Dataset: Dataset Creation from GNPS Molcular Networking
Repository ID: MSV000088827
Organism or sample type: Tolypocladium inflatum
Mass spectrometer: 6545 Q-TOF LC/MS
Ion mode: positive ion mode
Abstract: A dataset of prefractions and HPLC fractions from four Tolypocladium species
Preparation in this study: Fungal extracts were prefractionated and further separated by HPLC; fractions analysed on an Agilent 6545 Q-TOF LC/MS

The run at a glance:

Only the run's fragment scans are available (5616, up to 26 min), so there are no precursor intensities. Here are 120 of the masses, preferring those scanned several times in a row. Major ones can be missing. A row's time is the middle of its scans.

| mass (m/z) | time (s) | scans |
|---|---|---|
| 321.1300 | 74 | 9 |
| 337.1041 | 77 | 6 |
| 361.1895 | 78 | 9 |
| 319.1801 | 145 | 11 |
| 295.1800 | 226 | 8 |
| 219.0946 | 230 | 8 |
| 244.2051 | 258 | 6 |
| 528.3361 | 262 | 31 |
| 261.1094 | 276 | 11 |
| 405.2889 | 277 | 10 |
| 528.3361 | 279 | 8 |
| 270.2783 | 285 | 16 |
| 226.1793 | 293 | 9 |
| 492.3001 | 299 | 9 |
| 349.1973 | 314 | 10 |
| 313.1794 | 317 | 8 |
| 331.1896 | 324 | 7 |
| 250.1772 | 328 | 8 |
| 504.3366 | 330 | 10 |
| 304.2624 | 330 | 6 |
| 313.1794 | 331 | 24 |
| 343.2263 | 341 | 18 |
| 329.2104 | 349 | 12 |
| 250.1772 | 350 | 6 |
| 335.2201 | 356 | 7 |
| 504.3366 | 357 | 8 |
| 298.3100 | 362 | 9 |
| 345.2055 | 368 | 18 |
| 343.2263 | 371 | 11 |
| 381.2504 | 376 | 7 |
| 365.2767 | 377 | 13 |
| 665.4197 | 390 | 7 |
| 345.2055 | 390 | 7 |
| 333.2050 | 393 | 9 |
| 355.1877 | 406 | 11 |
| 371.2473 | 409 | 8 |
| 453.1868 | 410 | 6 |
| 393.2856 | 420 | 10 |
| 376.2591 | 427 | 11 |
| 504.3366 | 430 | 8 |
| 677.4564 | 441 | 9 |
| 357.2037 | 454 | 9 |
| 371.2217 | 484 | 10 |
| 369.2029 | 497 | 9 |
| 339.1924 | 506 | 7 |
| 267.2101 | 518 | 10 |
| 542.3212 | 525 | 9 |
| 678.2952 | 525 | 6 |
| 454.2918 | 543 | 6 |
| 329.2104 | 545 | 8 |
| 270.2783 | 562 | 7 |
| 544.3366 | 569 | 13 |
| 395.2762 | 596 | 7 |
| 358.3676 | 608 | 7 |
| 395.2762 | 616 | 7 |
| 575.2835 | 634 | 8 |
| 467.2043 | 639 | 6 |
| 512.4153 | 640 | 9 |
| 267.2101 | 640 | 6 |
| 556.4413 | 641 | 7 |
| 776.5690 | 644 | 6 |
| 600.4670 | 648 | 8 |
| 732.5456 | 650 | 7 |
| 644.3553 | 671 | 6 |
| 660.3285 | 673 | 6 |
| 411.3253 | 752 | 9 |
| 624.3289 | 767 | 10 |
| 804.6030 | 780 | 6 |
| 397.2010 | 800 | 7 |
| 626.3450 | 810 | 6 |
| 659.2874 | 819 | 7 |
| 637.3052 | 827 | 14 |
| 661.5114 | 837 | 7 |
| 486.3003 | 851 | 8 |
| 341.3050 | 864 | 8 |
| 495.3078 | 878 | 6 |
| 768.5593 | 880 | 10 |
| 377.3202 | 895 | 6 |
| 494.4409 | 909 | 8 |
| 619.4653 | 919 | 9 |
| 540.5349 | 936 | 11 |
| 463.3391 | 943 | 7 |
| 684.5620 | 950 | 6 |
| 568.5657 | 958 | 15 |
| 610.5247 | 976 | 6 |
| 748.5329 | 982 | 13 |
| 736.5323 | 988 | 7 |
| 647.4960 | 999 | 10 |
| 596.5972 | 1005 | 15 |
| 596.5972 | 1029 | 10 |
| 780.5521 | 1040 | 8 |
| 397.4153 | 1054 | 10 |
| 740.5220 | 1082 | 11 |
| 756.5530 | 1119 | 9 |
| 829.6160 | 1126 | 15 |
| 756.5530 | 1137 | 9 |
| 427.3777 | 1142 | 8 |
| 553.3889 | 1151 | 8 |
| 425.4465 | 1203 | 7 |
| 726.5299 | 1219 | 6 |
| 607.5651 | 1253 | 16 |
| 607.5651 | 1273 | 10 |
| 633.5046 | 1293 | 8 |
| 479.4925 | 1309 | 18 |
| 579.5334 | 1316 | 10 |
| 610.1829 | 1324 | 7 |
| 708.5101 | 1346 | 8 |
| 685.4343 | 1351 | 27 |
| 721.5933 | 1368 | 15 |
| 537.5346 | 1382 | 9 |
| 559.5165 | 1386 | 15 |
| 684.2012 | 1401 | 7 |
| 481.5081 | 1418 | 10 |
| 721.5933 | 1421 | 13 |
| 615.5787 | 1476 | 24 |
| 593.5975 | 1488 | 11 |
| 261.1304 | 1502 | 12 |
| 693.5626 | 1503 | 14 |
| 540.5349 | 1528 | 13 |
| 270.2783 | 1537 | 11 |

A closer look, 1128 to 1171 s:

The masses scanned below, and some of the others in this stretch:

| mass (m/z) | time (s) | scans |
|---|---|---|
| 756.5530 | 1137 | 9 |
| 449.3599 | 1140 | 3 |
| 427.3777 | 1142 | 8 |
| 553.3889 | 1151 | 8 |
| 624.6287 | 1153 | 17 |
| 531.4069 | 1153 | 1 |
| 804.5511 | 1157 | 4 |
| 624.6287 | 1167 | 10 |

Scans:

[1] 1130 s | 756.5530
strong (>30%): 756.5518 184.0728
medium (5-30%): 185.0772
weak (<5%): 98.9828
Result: Level 3: PC 34:3 | C42H78NO8P | [M+H]+.
Peaks:
184.0728 C5H15NO4P+
756.5518 precursor

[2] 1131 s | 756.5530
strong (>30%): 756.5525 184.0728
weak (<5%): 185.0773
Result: C42H79NO8P+; most likely C42H78NO8P as [M+H]+. No structure assigned. Confidence 0.93.
Peaks:
184.0728 C5H15NO4P+
756.5525 precursor

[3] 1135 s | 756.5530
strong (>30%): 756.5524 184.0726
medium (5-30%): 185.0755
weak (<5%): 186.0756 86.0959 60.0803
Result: Level 3: PC 34:3 | C42H78NO8P | [M+H]+.
Peaks:
184.0726 C5H15NO4P+
756.5524 precursor

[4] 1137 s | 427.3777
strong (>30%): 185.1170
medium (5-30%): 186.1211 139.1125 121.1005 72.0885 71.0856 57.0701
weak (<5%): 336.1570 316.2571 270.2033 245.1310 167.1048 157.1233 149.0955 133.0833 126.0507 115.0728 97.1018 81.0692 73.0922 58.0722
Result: C26H51O4+; most likely C26H50O4 as [M+H]+. No structure assigned. This scan alone may not settle the call. Confidence 0.79.
Peaks:
57.0701 C4H9+
71.0856 C5H11+
121.1005 C9H13+
139.1125 C9H15O+
185.1170 C10H17O3+
Candidates for C26H50O4 [M+H]+, with the chance of each:
Dioctyl sebacate, CCCCCCCCOC(=O)CCCCCCCCC(=O)OCCCCCCCC, p=22%
bis(6-methylheptyl) decanedioate, CC(C)CCCCCOC(=O)CCCCCCCCC(=O)OCCCCCC(C)C, p=3%
not listed, p=75%

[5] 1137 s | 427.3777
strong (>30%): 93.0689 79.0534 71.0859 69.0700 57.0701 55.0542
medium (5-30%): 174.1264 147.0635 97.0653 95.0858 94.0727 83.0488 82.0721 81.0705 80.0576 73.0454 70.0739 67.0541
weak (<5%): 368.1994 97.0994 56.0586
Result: C26H51O4+; most likely C26H50O4 as [M+H]+. No structure assigned. Confidence 0.98.
Peaks:
55.0542 C4H7+
57.0701 C4H9+
67.0541 C5H7+
69.0700 C5H9+
71.0859 C5H11+
79.0534 C6H7+
81.0705 C6H9+
83.0488 C5H7O+
93.0689 C7H9+
95.0858 C7H11+
97.0653 C6H9O+

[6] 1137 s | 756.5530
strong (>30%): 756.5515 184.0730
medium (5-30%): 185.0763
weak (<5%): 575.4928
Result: phosphatidylcholine; PC 34:3; C42H78NO8P; [M+H]+.
Peaks:
184.0730 C5H15NO4P+
756.5515 precursor

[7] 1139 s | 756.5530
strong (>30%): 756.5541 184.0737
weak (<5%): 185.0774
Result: PC 34:3, C42H78NO8P, [M+H]+; phosphatidylcholine by its class-specific fragments. Sum composition; the individual chains are not resolved.
Peaks:
184.0737 C5H15NO4P+
756.5541 precursor

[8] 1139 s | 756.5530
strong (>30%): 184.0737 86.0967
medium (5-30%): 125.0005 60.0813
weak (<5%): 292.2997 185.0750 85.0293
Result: Level 3: PC 34:3 | C42H78NO8P | [M+H]+.
Peaks:
60.0813 C3H10N+
86.0967 C5H12N+
125.0005 C2H6O4P+
184.0737 C5H15NO4P+

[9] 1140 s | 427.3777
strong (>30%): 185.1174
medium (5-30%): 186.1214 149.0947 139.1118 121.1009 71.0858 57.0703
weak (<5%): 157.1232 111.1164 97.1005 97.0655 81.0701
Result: C26H51O4+; most likely C26H50O4 as [M+H]+. No structure assigned. Confidence 0.98.
Peaks:
57.0703 C4H9+
71.0858 C5H11+
81.0701 C6H9+
111.1164 C8H15+
121.1009 C9H13+
139.1118 C9H15O+
185.1174 C10H17O3+
Candidates for C26H50O4 [M+H]+, with the chance of each:
bis (2ethylhexyl) sebacate, CCCCC(CC)COC(=O)CCCCCCCCC(=O)OCC(CC)CCCC, p=21%
Dioctyl sebacate, CCCCCCCCOC(=O)CCCCCCCCC(=O)OCCCCCCCC, p=8%
not listed, p=71%

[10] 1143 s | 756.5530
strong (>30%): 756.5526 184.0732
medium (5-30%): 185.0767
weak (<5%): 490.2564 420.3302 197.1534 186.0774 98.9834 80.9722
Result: phosphatidylcholine; PC 34:3; C42H78NO8P; [M+H]+.
Peaks:
184.0732 C5H15NO4P+
756.5526 precursor

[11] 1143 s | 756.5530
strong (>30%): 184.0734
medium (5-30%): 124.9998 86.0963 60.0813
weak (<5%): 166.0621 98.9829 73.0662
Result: Fragments are those of a phosphatidylcholine. Mass fits PC 34:3, C42H78NO8P, as [M+H]+. Only the total of carbons and double bonds is known.
Peaks:
60.0813 C3H10N+
86.0963 C5H12N+
124.9998 C2H6O4P+
184.0734 C5H15NO4P+

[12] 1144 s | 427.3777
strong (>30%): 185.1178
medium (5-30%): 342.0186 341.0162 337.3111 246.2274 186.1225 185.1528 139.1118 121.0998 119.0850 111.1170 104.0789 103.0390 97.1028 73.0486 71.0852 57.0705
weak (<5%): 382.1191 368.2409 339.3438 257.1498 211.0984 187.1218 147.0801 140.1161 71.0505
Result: C26H51O4+; most likely C26H50O4 as [M+H]+. No structure assigned. Confidence 0.94.
Peaks:
57.0705 C4H9+
71.0852 C5H11+
103.0390 C4H7O3+
111.1170 C8H15+
119.0850 C9H11+
139.1118 C9H15O+
185.1178 C10H17O3+
185.1528 C11H21O2+
Candidates for C26H50O4 [M+H]+, with the chance of each:
bis (2ethylhexyl) sebacate, CCCCC(CC)COC(=O)CCCCCCCCC(=O)OCC(CC)CCCC, p=21%
Dioctyl sebacate, CCCCCCCCOC(=O)CCCCCCCCC(=O)OCCCCCCCC, p=8%
not listed, p=71%

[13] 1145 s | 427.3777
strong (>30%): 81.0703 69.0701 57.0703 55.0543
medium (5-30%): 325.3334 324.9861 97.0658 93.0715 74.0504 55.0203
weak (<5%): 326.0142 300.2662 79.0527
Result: C26H51O4+; most likely C26H50O4 as [M+H]+. No structure assigned. Confidence 0.94. Likely class: Fatty Acyls.
Peaks:
55.0543 C4H7+
57.0703 C4H9+
69.0701 C5H9+
81.0703 C6H9+

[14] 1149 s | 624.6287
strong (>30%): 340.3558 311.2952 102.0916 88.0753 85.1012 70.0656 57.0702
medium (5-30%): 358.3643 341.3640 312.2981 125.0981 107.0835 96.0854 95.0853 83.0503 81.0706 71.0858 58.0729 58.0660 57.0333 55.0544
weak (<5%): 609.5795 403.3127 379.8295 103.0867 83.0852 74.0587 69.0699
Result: Composition C40H82NO3+; not identified further. Confidence 0.99.
Peaks:
55.0544 C4H7+
57.0333 C3H5O+
57.0702 C4H9+
58.0660 C3H8N+
70.0656 C4H8N+
71.0858 C5H11+
81.0706 C6H9+
85.1012 C6H13+
88.0753 C4H10NO+
95.0853 C7H11+
102.0916 C5H12NO+
Candidates for C40H81NO3 [M+H]+, with the chance of each:
2-[2-hydroxyethyl(octadecyl)amino]ethyl octadecanoate, CCCCCCCCCCCCCCCCCCN(CCO)CCOC(=O)CCCCCCCCCCCCCCCCC, p=48%
not listed, p=52%

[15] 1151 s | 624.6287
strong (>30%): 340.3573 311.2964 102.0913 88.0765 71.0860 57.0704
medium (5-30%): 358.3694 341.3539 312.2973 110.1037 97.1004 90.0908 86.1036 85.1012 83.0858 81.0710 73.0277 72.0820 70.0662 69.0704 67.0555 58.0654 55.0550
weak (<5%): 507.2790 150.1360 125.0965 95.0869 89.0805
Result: Composition C40H82NO3+; not identified further. Confidence 0.99.
Peaks:
55.0550 C4H7+
57.0704 C4H9+
58.0654 C3H8N+
69.0704 C5H9+
71.0860 C5H11+
73.0277 C3H5O2+
83.0858 C6H11+
85.1012 C6H13+
88.0765 C4H10NO+
90.0908 C4H12NO+
97.1004 C7H13+
102.0913 C5H12NO+
125.0965 C8H13O+
340.3573 C22H46NO+
Candidates for C40H81NO3 [M+H]+, with the chance of each:
2-[2-hydroxyethyl(octadecyl)amino]ethyl octadecanoate, CCCCCCCCCCCCCCCCCCN(CCO)CCOC(=O)CCCCCCCCCCCCCCCCC, p=48%
not listed, p=52%

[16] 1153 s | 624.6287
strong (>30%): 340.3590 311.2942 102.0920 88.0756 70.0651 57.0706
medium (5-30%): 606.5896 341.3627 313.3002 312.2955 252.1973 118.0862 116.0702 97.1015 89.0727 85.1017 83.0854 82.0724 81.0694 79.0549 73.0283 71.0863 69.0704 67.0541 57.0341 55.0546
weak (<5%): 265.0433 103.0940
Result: Composition C40H82NO3+; not identified further. Confidence 0.99.
Peaks:
55.0546 C4H7+
57.0341 C3H5O+
57.0706 C4H9+
67.0541 C5H7+
69.0704 C5H9+
70.0651 C4H8N+
71.0863 C5H11+
73.0283 C3H5O2+
79.0549 C6H7+
81.0694 C6H9+
83.0854 C6H11+
85.1017 C6H13+
88.0756 C4H10NO+
97.1015 C7H13+
102.0920 C5H12NO+
116.0702 C5H10NO2+
118.0862 C5H12NO2+
311.2942 C20H39O2+
Candidates for C40H81NO3 [M+H]+, with the chance of each:
2-[2-hydroxyethyl(octadecyl)amino]ethyl octadecanoate, CCCCCCCCCCCCCCCCCCN(CCO)CCOC(=O)CCCCCCCCCCCCCCCCC, p=48%
not listed, p=52%

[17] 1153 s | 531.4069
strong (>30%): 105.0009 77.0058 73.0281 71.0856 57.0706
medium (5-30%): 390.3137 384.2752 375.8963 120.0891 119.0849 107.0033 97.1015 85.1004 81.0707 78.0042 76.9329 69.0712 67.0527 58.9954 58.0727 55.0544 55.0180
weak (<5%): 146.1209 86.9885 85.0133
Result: C30H59O5S+; most likely C30H58O5S as [M+H]+. No structure assigned. Confidence 0.74.
Peaks:
55.0180 C3H3O+
55.0544 C4H7+
57.0706 C4H9+
58.9954 C2H3S+
71.0856 C5H11+
73.0281 C3H5O2+
77.0058 C2H5OS+
81.0707 C6H9+
85.1004 C6H13+
97.1015 C7H13+
105.0009 C3H5O2S+
119.0849 C9H11+
Candidates for C30H58O5S [M+H]+, with the chance of each:
Didodecyl 3,3'-sulphinylbispropionate, CCCCCCCCCCCCOC(=O)CC[S+]([O-])CCC(=O)OCCCCCCCCCCCC, p=27%
not listed, p=73%

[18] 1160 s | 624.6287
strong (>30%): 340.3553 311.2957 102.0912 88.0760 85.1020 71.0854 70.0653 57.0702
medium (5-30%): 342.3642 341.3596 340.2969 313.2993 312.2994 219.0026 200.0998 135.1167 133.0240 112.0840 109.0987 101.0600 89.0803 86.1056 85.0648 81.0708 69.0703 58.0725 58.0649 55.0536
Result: Composition C40H82NO3+; not identified further. Confidence 0.99. Likely class: Fatty Acyls.
Peaks:
55.0536 C4H7+
57.0702 C4H9+
58.0649 C3H8N+
69.0703 C5H9+
70.0653 C4H8N+
71.0854 C5H11+
85.0648 C5H9O+
85.1020 C6H13+
88.0760 C4H10NO+
101.0600 C5H9O2+
102.0912 C5H12NO+
135.1167 C10H15+
Candidates for C40H81NO3 [M+H]+, with the chance of each:
2-[2-hydroxyethyl(octadecyl)amino]ethyl octadecanoate, CCCCCCCCCCCCCCCCCCN(CCO)CCOC(=O)CCCCCCCCCCCCCCCCC, p=48%
not listed, p=52%

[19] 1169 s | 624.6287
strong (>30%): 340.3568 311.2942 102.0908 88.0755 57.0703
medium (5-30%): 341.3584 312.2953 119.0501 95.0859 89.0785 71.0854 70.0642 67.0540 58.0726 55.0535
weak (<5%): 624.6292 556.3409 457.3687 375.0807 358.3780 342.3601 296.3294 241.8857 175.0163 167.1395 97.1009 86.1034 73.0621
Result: Composition C40H82NO3+; not identified further. Confidence 0.99. Likely class: Fatty Acyls.
Peaks:
55.0535 C4H7+
57.0703 C4H9+
67.0540 C5H7+
70.0642 C4H8N+
71.0854 C5H11+
88.0755 C4H10NO+
95.0859 C7H11+
102.0908 C5H12NO+
311.2942 C20H39O2+
340.3568 C22H46NO+
624.6292 precursor
Candidates for C40H81NO3 [M+H]+, with the chance of each:
2-[2-hydroxyethyl(octadecyl)amino]ethyl octadecanoate, CCCCCCCCCCCCCCCCCCN(CCO)CCOC(=O)CCCCCCCCCCCCCCCCC, p=48%
not listed, p=52%

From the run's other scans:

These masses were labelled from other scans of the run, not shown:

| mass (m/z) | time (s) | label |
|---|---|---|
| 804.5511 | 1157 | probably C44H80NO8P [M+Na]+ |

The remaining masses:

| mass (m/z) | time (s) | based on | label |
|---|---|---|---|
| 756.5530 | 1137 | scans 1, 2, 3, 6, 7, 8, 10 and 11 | PC 34:3, C42H78NO8P [M+H]+ |
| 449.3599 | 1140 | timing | probably [M+Na]+ of the molecule that gives 427.3777 (C26H50O4) |
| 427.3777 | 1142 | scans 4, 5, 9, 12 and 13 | probably C26H50O4 [M+H]+ |
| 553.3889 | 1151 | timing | probably [M+Na]+ of the molecule that gives 531.4069 (C30H58O5S) |
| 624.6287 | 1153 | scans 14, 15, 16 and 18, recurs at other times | C40H82NO3+ (perhaps background, or a peak's tail) |
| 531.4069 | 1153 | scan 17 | probably C30H58O5S [M+H]+ |
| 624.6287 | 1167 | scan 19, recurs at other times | C40H82NO3+ (perhaps background, or a peak's tail) |

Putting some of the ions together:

- At 1142 s, 2 masses probably come from one molecule, C26H50O4: 427.3777 [M+H]+ and 449.3599 [M+Na]+.
- At 1153 s, 2 masses probably come from one molecule, C30H58O5S: 531.4069 [M+H]+ and 553.3889 [M+Na]+.